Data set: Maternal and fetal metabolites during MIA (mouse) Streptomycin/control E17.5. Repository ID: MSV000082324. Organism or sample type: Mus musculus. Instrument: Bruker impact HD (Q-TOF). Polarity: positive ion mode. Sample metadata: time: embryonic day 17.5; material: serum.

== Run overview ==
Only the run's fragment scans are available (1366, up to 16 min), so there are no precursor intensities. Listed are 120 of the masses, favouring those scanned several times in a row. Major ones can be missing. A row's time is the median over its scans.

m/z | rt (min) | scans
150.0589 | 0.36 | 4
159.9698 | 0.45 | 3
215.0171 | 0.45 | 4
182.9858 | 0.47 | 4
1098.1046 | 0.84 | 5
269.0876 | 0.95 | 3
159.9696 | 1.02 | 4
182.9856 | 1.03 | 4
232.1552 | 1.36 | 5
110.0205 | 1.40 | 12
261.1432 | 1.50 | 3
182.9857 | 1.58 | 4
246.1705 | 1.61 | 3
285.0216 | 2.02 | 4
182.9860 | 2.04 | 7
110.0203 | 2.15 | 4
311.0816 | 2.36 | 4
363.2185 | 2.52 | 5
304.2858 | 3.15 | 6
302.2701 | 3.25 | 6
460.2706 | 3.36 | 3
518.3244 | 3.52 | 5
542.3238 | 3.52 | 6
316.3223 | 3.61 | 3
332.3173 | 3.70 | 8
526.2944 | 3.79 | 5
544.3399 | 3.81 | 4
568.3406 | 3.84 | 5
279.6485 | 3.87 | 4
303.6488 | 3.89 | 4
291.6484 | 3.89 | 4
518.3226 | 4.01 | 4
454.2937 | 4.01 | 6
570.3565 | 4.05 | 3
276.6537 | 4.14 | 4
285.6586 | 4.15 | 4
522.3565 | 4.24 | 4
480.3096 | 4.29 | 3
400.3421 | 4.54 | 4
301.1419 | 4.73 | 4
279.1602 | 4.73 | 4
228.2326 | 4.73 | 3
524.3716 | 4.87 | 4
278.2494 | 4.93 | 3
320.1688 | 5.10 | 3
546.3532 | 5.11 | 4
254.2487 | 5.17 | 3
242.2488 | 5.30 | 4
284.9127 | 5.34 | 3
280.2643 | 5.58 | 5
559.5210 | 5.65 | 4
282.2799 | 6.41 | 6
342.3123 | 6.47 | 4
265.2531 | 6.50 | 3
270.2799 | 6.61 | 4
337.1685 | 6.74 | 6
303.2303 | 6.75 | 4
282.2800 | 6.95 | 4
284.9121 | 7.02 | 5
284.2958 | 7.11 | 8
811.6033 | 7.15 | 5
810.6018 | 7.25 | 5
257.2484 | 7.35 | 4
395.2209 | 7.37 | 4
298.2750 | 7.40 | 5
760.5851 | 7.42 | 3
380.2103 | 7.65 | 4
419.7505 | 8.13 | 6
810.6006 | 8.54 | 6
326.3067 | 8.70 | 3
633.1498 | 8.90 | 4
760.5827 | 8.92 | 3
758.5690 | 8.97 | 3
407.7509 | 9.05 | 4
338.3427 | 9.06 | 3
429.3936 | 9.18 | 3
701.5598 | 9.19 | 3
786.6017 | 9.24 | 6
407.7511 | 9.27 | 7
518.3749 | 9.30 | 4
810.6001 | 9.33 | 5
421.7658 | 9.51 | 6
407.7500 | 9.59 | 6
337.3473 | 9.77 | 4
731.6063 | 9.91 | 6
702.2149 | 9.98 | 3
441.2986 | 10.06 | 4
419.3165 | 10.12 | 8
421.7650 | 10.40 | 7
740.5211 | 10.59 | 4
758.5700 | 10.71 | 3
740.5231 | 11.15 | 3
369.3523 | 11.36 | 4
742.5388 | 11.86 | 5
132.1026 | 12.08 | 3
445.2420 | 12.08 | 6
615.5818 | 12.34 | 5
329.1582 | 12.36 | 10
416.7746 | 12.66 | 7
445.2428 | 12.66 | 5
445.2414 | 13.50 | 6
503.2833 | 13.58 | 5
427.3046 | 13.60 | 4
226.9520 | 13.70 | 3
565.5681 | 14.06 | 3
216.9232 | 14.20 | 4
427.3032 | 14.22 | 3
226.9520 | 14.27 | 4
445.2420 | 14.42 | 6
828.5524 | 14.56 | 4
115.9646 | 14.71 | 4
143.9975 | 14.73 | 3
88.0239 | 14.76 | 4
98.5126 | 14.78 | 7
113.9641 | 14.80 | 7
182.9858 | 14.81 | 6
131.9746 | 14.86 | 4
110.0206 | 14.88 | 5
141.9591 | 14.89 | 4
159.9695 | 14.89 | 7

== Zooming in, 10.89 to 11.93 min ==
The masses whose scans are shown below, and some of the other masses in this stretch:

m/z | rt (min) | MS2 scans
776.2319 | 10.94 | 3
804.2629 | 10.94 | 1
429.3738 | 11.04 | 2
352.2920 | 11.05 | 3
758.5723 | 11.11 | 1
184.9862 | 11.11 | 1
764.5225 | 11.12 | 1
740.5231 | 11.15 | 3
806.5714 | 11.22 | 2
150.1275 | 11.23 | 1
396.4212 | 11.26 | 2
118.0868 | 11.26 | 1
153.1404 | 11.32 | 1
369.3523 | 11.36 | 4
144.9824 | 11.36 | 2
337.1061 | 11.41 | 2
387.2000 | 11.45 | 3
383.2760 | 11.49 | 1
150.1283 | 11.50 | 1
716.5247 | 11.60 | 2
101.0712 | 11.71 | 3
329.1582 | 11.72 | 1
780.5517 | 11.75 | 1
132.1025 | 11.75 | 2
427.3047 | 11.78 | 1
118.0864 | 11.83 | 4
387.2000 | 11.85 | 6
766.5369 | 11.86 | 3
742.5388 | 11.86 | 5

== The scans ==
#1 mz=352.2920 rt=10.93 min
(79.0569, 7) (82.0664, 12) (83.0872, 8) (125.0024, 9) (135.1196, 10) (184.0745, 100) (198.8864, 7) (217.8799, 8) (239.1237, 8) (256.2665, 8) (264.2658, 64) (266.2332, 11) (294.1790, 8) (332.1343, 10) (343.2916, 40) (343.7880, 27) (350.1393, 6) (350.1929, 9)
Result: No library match. No formula scored well.

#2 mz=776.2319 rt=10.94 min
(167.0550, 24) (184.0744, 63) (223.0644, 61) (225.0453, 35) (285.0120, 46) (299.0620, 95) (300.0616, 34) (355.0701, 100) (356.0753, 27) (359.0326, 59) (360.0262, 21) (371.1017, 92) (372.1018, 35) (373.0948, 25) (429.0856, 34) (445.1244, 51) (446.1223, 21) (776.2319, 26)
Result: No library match. No formula scored well.

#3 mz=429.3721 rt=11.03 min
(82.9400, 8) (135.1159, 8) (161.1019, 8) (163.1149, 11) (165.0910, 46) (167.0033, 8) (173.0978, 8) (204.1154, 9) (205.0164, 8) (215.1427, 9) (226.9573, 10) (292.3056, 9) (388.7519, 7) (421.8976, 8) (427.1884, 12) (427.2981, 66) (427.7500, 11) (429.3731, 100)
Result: Composition C29H49O2+; not identified further. This scan alone may not settle the call.

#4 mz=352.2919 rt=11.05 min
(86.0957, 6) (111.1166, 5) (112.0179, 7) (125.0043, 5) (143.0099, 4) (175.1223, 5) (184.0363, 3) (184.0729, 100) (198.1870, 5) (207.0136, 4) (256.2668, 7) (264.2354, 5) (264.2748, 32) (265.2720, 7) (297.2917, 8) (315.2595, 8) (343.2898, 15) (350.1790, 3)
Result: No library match. No formula scored well.

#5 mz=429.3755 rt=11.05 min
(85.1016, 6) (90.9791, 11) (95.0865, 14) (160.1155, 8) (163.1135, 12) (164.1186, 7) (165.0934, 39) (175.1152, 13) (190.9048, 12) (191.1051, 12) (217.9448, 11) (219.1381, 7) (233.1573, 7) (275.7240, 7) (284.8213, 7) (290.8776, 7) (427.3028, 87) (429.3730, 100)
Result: Composition C29H49O2+; not identified further. This scan alone may not settle the call. Some main peaks are unassigned, so the spectrum may be mixed.

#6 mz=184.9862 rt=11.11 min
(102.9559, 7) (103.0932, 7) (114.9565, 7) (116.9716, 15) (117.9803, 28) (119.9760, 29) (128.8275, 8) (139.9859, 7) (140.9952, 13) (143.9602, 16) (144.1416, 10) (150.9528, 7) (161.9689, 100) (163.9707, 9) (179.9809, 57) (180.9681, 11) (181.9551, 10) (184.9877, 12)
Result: Reads as inorganic or metal-containing ion. Confidence 0.80.

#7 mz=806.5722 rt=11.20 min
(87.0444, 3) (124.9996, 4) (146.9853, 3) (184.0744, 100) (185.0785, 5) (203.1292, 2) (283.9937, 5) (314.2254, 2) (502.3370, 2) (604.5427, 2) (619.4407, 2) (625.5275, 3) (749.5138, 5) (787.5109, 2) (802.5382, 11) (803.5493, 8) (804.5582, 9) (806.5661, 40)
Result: C46H81NO8P+; most likely C46H80NO8P as [M+H]+. No structure assigned. Confidence 0.96. Class: Glycerophospholipids.
Peak assignments:
  m/z 124.9996 C2H6O4P+
  m/z 184.0744 C5H15NO4P+
  m/z 749.5138 C43H74O8P+ (C3H7N lost)
  m/z 806.5661 C46H81NO8P+ precursor

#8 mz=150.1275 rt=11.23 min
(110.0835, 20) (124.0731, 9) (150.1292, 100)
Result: Tentative composition C10H16N+. This scan alone may not settle the call.

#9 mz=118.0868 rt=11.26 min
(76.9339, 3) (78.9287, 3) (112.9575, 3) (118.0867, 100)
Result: Reads as inorganic or metal-containing ion. Confidence 0.80.

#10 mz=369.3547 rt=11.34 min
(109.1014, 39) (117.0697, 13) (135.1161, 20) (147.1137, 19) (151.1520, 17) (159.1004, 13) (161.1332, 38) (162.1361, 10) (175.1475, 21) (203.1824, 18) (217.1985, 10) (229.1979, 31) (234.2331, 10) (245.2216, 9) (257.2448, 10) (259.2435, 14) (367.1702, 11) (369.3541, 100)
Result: Composition C27H45+; not identified further. This scan alone may not settle the call.

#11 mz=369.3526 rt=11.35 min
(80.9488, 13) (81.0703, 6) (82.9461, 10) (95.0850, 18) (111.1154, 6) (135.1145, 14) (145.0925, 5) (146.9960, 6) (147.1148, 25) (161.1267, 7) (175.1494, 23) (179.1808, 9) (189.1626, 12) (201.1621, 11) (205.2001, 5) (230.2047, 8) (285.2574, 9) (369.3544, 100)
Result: Tentative composition C27H45+.

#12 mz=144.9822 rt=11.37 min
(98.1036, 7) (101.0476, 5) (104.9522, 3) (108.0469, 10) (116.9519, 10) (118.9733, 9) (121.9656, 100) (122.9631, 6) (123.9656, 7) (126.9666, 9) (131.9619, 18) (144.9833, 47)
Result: Reads as inorganic or metal-containing ion. Confidence 0.80.

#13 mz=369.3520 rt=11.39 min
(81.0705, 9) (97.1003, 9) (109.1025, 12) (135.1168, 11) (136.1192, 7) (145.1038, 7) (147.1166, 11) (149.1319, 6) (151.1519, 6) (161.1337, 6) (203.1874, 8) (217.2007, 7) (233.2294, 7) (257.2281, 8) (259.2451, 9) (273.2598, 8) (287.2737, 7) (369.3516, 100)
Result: Composition C27H45+; not identified further.

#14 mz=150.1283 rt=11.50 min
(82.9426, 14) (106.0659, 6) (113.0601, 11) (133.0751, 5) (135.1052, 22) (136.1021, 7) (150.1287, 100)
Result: Composition C10H16N+; not identified further.

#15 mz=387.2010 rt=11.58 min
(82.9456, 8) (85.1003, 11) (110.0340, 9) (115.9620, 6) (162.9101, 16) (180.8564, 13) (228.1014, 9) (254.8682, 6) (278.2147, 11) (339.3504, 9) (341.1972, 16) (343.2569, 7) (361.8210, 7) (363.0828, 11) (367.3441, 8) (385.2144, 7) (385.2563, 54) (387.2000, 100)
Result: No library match. No formula scored well. Neutral losses: CH2O2 to 341.1972.

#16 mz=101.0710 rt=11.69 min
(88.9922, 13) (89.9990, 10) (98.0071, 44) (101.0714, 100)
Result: Tentative composition C4H9N2O+.

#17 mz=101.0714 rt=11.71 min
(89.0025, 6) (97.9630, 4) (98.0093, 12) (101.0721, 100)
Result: Tentative composition C4H9N2O+.

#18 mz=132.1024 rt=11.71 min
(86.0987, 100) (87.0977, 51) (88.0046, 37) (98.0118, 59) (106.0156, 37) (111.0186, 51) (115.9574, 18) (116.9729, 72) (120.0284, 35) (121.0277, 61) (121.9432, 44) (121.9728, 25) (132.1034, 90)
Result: Composition C6H14NO2+; not identified further. Some main peaks are unassigned, so the spectrum may be mixed.

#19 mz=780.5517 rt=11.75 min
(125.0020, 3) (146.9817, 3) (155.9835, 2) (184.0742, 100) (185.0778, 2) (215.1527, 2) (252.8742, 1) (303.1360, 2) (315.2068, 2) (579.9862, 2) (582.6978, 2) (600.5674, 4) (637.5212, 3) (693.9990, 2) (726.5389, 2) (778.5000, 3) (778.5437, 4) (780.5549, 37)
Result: C44H79NO8P+; most likely C44H78NO8P as [M+H]+. No structure assigned. Confidence 0.81. Class: Glycerophospholipids.
Peak assignments:
  m/z 184.0742 C5H15NO4P+
  m/z 780.5549 C44H79NO8P+ precursor

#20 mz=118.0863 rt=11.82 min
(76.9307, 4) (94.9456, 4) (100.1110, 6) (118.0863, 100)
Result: Composition C5H12NO2+; not identified further.

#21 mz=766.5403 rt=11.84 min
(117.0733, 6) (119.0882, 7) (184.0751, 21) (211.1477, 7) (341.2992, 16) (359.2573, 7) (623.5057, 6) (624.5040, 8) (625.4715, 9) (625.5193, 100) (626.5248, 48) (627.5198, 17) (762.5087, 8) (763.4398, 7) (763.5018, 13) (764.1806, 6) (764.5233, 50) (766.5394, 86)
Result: Composition C43H77NO8P+; not identified further.

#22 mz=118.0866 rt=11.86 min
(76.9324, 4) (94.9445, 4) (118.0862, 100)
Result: Tentative composition C5H12NO2+.

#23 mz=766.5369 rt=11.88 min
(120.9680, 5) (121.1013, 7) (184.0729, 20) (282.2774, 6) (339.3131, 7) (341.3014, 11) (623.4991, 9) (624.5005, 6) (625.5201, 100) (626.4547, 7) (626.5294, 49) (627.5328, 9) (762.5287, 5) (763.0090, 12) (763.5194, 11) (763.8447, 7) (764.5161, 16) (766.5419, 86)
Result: Tentative composition C43H77NO8P+. Confidence 0.89. Class: Glycerophospholipids.
Peak assignments:
  m/z 120.9680 C2H2O4P+
  m/z 121.1013 C9H13+
  m/z 184.0729 C5H15NO4P+
  m/z 625.5201 C41H69O4+
  m/z 626.4547 C35H65NO6P+
  m/z 626.5294 C37H73NO4P+
  m/z 766.5419 C43H77NO8P+ precursor

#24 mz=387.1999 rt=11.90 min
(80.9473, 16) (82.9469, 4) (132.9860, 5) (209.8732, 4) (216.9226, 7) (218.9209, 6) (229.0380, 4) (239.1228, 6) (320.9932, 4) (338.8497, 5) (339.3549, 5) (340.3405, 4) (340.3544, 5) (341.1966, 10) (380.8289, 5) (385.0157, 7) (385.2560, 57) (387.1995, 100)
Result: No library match. No formula scored well. Neutral losses: CH2O2 to 341.1966.

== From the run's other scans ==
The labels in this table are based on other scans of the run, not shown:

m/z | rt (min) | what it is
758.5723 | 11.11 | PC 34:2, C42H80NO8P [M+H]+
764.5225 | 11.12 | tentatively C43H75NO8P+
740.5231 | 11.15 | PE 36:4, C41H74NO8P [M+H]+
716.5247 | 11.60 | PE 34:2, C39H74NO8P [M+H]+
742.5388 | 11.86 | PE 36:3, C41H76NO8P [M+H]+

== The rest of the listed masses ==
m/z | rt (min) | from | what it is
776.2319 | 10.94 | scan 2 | unlabelled
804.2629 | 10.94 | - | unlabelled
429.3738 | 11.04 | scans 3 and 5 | probably C29H49O2+
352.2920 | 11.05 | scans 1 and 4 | unlabelled
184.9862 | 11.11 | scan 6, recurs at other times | probably an inorganic or metal-containing ion (perhaps background, or a peak's tail)
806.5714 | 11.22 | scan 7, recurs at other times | probably C46H80NO8P [M+H]+ (perhaps background, or a peak's tail)
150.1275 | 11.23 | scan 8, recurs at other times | tentatively C10H16N+ (perhaps background, or a peak's tail)
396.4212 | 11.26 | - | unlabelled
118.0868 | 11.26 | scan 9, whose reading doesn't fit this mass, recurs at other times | unlabelled (perhaps background, or a peak's tail)
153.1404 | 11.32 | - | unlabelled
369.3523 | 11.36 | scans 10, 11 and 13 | probably C27H45+
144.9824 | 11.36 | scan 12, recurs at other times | probably an inorganic or metal-containing ion (perhaps background, or a peak's tail)
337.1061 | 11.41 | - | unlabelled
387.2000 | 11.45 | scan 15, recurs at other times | unlabelled (perhaps background, or a peak's tail)
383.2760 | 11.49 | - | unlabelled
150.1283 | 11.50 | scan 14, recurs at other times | probably C10H16N+ (perhaps background, or a peak's tail)
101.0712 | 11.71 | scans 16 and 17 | tentatively C4H9N2O+
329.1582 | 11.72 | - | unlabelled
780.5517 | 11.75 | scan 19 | probably C44H78NO8P [M+H]+
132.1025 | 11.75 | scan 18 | probably C6H14NO2+ (the spectrum may be mixed)
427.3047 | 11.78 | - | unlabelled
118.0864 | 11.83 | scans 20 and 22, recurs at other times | probably C5H12NO2+ (perhaps background, or a peak's tail)
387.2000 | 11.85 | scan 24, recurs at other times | unlabelled (perhaps background, or a peak's tail)
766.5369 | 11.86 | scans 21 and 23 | probably C43H77NO8P+